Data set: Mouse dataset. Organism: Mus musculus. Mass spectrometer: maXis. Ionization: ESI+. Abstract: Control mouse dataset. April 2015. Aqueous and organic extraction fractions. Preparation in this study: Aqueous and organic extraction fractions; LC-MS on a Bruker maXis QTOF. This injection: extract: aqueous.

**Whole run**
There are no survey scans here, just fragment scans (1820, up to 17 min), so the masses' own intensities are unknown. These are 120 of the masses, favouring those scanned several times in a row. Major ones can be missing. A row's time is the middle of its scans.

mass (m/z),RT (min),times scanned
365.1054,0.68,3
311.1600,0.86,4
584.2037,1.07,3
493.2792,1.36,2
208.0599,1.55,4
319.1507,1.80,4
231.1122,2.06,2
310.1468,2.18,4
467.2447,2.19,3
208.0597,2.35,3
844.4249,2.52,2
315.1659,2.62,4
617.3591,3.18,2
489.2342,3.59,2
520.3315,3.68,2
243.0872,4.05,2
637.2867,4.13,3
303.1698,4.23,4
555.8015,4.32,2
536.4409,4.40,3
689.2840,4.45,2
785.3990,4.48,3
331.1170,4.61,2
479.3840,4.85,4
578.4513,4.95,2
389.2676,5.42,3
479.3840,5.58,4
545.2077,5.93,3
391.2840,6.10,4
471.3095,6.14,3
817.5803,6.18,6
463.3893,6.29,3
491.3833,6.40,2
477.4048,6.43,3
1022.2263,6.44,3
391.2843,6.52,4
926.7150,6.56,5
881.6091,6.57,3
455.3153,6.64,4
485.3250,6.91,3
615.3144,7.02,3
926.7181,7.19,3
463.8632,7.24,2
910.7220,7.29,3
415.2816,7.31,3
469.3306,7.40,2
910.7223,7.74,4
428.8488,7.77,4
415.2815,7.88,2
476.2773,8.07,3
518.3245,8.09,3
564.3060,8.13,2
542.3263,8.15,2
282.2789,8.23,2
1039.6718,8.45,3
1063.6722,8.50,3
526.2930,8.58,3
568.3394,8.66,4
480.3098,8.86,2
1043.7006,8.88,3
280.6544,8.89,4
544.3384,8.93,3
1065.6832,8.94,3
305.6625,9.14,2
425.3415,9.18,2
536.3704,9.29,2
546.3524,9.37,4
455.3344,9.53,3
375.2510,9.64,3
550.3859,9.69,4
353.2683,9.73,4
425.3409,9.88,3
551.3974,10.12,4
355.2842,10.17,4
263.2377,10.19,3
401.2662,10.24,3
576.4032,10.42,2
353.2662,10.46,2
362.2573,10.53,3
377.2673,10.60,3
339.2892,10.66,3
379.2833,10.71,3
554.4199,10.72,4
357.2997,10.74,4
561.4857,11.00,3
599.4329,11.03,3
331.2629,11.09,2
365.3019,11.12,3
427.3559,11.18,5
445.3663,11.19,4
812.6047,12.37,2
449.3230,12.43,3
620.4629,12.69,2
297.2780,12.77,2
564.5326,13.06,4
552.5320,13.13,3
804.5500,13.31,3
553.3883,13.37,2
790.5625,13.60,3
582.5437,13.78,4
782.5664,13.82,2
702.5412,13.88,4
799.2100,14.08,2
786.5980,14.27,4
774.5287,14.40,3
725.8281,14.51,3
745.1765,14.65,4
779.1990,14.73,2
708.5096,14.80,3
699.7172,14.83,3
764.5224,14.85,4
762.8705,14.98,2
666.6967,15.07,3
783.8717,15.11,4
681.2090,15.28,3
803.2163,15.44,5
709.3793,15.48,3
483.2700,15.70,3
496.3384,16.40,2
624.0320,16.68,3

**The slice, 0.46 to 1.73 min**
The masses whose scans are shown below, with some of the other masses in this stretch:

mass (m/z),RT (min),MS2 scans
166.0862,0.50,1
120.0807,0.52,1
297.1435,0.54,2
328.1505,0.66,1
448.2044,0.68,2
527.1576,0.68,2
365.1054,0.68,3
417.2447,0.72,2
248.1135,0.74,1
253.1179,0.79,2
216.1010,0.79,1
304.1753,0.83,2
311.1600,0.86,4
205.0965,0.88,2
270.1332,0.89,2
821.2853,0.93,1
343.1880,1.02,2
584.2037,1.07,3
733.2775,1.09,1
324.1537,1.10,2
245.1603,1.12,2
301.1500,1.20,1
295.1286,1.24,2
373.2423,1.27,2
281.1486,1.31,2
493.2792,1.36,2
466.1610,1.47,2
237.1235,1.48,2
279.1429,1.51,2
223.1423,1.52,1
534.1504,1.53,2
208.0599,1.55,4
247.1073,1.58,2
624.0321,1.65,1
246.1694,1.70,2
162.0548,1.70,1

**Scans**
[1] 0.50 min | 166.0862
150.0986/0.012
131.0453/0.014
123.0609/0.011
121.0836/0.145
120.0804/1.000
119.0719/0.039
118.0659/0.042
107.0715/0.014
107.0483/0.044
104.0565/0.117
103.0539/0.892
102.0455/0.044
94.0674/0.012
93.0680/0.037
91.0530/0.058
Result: Phenylalanine, C9H11NO2, [M+H]+, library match (level 2). SMILES NC(Cc1ccccc1)C(=O)O. Compound class: Organic acids and derivatives > Carboxylic acids and derivatives.
Peak formulas, by exact mass: 91.0530: C7H7+ benzyl/tropylium | 103.0539: C8H7+ loss of CH5NO2 | 107.0483: C7H7O+ loss of C2H5NO | 120.0804: C8H10N+ phenylalanine immonium

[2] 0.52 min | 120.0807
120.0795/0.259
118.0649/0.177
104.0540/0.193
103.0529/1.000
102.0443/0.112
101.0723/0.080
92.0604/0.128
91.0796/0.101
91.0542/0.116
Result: The ion is C8H10N+.
Peak formulas, by exact mass: 91.0542: C7H7+ loss of CH3N | 103.0529: C8H7+ loss of NH3 | 120.0795: precursor

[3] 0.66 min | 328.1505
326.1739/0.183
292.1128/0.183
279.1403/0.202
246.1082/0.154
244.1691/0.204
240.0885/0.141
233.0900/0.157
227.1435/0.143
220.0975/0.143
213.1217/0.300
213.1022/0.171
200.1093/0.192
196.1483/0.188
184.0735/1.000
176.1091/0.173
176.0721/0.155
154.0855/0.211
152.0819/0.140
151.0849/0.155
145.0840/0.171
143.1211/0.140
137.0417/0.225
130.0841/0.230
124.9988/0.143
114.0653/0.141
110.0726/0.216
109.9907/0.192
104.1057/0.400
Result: Fragments with one fitting formula: 114.0653 C4H8N3O+, 104.1057 C5H14NO+. Formula: undetermined. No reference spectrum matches.

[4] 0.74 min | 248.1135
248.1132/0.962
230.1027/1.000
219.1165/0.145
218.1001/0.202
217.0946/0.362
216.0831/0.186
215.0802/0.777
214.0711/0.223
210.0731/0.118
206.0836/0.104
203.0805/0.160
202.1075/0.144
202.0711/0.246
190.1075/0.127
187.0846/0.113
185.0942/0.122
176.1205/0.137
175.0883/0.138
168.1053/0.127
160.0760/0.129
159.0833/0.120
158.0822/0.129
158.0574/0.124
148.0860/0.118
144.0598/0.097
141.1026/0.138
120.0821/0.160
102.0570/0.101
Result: Tentative composition C11H14N5O2+.
Peak formulas, by exact mass: 148.0860: C8H10N3+ | 158.0574: C8H6N4+• | 158.0822: C10H10N2+• | 187.0846: C9H9N5+• | 190.1075: C9H12N5+ loss of C2H2O2 | 202.0711: C9H8N5O+ loss of C2H6O | 202.1075: C10H12N5+ loss of CH2O2 | 214.0711: C10H8N5O+ | 215.0802: C10H9N5O+• | 217.0946: C10H11N5O+• | 230.1027: C11H12N5O+ loss of H2O | 248.1132: precursor

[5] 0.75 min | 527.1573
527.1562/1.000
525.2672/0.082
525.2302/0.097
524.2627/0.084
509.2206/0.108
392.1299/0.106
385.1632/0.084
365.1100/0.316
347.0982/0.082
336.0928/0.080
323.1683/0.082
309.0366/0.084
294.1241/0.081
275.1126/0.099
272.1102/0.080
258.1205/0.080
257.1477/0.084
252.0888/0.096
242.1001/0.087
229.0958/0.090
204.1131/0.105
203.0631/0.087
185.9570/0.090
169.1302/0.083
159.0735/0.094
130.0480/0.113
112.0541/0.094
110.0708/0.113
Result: Tentative composition C18H32NaO16+. A better scan would help confirm this.

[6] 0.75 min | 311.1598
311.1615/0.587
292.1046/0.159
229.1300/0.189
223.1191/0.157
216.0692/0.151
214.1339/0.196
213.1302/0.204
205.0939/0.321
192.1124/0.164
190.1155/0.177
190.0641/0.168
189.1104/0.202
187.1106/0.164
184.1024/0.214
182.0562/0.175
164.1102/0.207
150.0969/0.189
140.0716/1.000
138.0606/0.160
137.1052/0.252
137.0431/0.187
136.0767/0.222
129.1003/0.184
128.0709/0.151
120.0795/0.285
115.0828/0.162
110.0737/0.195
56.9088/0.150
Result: Fragments with one fitting formula: 128.0709 C6H10NO2+, 120.0795 C8H10N+. Formula: undetermined. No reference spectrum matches.

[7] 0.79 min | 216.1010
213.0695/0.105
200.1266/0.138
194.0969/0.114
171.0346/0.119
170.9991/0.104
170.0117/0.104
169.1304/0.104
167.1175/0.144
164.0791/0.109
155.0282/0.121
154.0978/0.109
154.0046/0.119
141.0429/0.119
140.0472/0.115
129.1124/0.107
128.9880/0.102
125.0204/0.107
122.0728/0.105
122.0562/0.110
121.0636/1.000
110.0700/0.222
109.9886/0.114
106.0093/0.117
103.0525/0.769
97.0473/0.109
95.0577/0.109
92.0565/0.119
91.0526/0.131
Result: Tentative composition C13H14NO2+. Much of the strong signal is not assigned to this ion.

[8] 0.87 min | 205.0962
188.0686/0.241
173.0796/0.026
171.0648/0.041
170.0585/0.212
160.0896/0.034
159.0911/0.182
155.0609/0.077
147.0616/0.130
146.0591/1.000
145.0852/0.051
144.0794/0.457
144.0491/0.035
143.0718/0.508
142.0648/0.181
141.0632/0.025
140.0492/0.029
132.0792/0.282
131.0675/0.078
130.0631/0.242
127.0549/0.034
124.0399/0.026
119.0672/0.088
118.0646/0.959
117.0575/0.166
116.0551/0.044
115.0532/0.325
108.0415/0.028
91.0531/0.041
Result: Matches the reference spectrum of Tryptophan. Formula C11H12N2O2, ion [M+H]+, structure NC(Cc1c[nH]c2ccccc12)C(=O)O. Belongs to Organoheterocyclic compounds > Indoles and derivatives.
Peak formulas, by exact mass: 91.0531: C7H7+ | 115.0532: C9H7+ loss of C2H6N2O2 | 117.0575: C8H7N+• | 118.0646: C8H8N+ (*c1c[nH]c2ccccc12) | 142.0648: C10H8N+ loss of CH5NO2 | 143.0718: C10H9N+• | 144.0794: C10H10N+ loss of CH3NO2 | 146.0591: C9H8NO+ loss of C2H5NO | 159.0911: C10H11N2+ tryptophan immonium | 170.0585: C11H8NO+ loss of H2O + NH3

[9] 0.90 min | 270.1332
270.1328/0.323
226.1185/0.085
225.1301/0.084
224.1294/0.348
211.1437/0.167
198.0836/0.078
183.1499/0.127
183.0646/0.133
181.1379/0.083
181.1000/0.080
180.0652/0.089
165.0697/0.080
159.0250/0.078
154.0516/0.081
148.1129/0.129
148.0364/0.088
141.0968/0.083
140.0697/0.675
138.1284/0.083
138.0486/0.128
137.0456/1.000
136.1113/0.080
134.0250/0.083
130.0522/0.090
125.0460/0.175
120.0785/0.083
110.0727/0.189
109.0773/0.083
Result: Fragments with one fitting formula: 136.1113 C9H14N+. Formula: undetermined. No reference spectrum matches.

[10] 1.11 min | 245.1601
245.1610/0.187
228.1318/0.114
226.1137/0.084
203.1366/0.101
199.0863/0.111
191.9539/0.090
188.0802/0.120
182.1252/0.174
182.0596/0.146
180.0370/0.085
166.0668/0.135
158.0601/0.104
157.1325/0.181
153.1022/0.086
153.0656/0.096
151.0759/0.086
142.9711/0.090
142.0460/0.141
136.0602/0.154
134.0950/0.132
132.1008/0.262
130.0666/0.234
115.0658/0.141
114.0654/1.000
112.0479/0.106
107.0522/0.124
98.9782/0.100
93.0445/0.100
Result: Mass differences fit NH3 to 228.1318. Tentative formulas, best first: C10H21N4O3+, score 0.73. Top candidate: [M+H]+ of C10H20N4O3. If C10H21N4O3+: assigned product ions: 157.1325 C8H17N2O+, 153.1022 C8H13N2O+, 153.0656 C7H9N2O2+, 134.0950 C9H12N+, 132.1008 C6H14NO2+, 114.0654 C4H8N3O+, 93.0445 C5H5N2+. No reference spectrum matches.

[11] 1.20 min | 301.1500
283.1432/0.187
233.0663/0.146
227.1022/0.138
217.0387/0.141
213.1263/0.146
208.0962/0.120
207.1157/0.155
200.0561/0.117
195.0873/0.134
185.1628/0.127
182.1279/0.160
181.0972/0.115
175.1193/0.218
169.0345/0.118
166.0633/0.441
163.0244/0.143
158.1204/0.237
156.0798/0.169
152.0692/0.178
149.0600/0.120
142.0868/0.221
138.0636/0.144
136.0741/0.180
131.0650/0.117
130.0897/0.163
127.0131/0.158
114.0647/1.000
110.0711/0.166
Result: Formula: undetermined. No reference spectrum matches.

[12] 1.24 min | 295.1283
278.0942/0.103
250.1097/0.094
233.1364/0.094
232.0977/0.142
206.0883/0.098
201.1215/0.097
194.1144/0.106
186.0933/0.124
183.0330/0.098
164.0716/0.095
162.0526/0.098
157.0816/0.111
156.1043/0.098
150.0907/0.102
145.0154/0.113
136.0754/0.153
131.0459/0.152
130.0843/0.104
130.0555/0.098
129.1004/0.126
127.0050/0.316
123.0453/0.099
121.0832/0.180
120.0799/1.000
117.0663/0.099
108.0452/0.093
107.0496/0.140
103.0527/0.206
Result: Likely formula C14H18N2O5 ([M+H]+, ion C14H19N2O5+).

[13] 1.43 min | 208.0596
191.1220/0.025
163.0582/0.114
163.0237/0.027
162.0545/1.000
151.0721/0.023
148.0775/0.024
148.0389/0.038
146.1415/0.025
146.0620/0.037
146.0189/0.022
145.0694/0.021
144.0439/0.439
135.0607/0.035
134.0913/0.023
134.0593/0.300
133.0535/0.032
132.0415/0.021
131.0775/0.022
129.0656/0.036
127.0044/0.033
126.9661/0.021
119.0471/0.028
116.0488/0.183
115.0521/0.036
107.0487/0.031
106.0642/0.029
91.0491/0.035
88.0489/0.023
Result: Likely formula C10H9NO4 ([M+H]+, ion C10H10NO4+). Likely class: Indoles and derivatives.
Peak formulas, by exact mass: 116.0488: C8H6N+ loss of C2H4O4 | 134.0593: C8H8NO+ loss of C2H2O3 | 144.0439: C9H6NO+ loss of CH2O2 + H2O | 162.0545: C9H8NO2+ loss of CH2O2
Candidates for C10H9NO4 [M+H]+, with the chance of each: 0.14 2-(7-hydroxy-2-oxo-1,3-dihydroindol-3-yl)acetic acid, O=C(O)CC1C(=O)Nc2c(O)cccc21 | 0.05 2-(6-hydroxy-2-oxo-1,3-dihydroindol-3-yl)acetic acid, O=C(O)CC1C(=O)Nc2cc(O)ccc21 | 0.03 2-(5-hydroxy-2-oxo-1,3-dihydroindol-3-yl)acetic acid, O=C(O)CC1C(=O)Nc2ccc(O)cc21 (in silico) | 0.78 other

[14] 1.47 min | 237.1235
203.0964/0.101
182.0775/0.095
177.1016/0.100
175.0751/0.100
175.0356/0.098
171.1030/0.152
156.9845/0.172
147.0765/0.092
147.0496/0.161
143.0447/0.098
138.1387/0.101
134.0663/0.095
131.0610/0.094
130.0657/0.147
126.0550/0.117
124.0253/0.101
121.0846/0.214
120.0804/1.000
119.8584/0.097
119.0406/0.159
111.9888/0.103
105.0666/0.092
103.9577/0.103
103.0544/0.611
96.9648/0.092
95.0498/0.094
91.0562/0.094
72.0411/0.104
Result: Likely formula C12H16N2O3 ([M+H]+, ion C12H17N2O3+).
Peak formulas, by exact mass: 103.0544: C8H7+ | 120.0804: C8H10N+ | 124.0253: C5H4N2O2+• | 126.0550: C6H8NO2+ | 143.0447: C5H7N2O3+ loss of C7H10 | 147.0765: C5H11N2O3+ loss of C7H6 | 175.0751: C11H11O2+ loss of CH6N2O | 177.1016: C10H13N2O+ loss of C2H4O2

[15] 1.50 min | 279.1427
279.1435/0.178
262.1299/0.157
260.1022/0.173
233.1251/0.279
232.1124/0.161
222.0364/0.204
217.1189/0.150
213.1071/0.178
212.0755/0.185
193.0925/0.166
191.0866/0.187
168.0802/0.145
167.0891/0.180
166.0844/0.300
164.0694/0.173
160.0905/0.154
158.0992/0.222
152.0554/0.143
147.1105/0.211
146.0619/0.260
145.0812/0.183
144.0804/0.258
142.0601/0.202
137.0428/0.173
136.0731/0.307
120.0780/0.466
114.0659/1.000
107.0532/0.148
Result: Fragments with one fitting formula: 142.0601 C5H8N3O2+. Formula: undetermined. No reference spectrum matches.

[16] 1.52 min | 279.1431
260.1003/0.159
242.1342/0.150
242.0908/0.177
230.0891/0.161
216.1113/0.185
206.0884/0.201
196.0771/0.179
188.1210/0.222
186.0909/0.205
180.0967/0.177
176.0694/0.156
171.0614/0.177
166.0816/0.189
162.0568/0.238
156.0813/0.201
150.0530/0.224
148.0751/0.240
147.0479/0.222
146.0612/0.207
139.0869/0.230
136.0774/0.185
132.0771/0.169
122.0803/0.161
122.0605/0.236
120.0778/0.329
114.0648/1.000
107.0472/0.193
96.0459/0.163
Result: Fragments with one fitting formula: 139.0869 C7H11N2O+, 122.0803 C4H12NO3+, 122.0605 C7H8NO+, 114.0648 C4H8N3O+. Formula: undetermined. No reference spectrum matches.

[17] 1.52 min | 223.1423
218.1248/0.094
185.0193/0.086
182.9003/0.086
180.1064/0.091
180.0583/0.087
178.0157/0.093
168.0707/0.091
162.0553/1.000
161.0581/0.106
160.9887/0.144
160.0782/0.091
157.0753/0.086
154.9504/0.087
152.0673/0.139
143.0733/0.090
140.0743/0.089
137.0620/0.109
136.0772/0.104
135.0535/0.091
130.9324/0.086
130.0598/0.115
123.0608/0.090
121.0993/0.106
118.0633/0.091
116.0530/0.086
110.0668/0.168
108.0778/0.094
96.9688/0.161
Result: Formula: undetermined. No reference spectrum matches.

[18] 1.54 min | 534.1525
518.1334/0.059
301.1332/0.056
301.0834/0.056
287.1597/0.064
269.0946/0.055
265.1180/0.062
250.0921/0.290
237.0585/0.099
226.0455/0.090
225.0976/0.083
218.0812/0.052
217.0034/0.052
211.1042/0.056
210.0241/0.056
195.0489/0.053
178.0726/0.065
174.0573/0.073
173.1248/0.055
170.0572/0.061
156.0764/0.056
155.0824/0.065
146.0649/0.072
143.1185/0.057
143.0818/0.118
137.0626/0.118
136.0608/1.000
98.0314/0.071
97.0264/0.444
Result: Tentative composition C21H25N7O8P+. A better scan would help confirm this.
Peak formulas, by exact mass: 97.0264: C3H3N3O+• | 143.0818: C6H11N2O2+ | 155.0824: C5H16O3P+ | 156.0764: C6H10N3O2+ | 170.0572: C4H13NO4P+ | 217.0034: C11H6O3P+ | 218.0812: C12H12NO3+
Candidates for C21H24N7O8P [M+H]+, with the chance of each: 0.25 Tryptophanyl-5'amp, Nc1ncnc2c1ncn2C1OC(COP(=O)(O)OC(=O)C(N)Cc2c[nH]c3ccccc23)C(O)C1O | 0.06 Nc1ncnc2c1ncn2C1OC(COP(=O)(O)O)C(OC(=O)C(N)Cc2c[nH]c3ccccc23)C1O | 0.69 other

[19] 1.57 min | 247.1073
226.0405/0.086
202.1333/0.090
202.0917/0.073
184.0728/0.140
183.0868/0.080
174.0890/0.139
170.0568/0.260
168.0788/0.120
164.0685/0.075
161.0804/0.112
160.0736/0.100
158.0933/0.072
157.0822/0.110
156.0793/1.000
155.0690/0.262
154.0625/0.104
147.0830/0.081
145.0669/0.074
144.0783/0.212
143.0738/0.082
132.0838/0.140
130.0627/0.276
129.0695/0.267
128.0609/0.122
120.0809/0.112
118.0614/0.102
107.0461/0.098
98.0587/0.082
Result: The ion is C13H15N2O3+.
Peak formulas, by exact mass: 98.0587: C5H8NO+ | 120.0809: C8H10N+ | 128.0609: C10H8+• | 129.0695: C10H9+ | 154.0625: C8H10O3+• | 155.0690: C8H11O3+ loss of C5H4N2 | 156.0793: C11H10N+ loss of C2H5NO3

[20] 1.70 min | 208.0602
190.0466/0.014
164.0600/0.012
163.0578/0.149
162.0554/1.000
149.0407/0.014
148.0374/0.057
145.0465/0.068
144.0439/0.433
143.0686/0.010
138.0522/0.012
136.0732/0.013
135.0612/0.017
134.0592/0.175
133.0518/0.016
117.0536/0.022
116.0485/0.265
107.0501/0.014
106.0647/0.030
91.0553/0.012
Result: The ion is C10H10NO4+. A better scan would help confirm this.

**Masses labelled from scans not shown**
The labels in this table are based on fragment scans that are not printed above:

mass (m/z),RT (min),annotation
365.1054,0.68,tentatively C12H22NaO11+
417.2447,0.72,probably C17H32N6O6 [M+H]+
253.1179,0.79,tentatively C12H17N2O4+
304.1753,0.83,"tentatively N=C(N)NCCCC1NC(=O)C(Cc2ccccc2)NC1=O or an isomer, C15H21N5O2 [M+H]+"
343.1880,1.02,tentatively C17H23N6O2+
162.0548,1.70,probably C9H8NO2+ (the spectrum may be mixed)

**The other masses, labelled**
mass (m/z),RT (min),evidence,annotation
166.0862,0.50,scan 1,"putatively Phenylalanine, C9H11NO2 [M+H]+"
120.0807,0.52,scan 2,C8H10N+
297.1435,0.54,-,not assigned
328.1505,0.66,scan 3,not assigned
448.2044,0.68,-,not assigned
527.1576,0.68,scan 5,tentatively C18H32NaO16+
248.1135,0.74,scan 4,tentatively C11H14N5O2+
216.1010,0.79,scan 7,tentatively C13H14NO2+ (the spectrum may be mixed)
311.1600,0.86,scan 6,not assigned
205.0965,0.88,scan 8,"putatively Tryptophan, C11H12N2O2 [M+H]+"
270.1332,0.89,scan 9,not assigned
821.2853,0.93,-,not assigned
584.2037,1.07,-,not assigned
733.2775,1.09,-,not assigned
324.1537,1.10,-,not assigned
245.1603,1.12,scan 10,not assigned
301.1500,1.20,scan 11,not assigned
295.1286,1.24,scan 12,probably C14H18N2O5 [M+H]+
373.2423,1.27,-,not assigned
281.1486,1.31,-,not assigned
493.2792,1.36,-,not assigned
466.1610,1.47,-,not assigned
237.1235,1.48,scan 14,probably C12H16N2O3 [M+H]+
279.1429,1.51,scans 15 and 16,not assigned
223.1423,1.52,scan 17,not assigned
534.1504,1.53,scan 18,tentatively C21H25N7O8P+
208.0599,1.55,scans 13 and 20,probably C10H9NO4 [M+H]+
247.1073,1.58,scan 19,C13H15N2O3+
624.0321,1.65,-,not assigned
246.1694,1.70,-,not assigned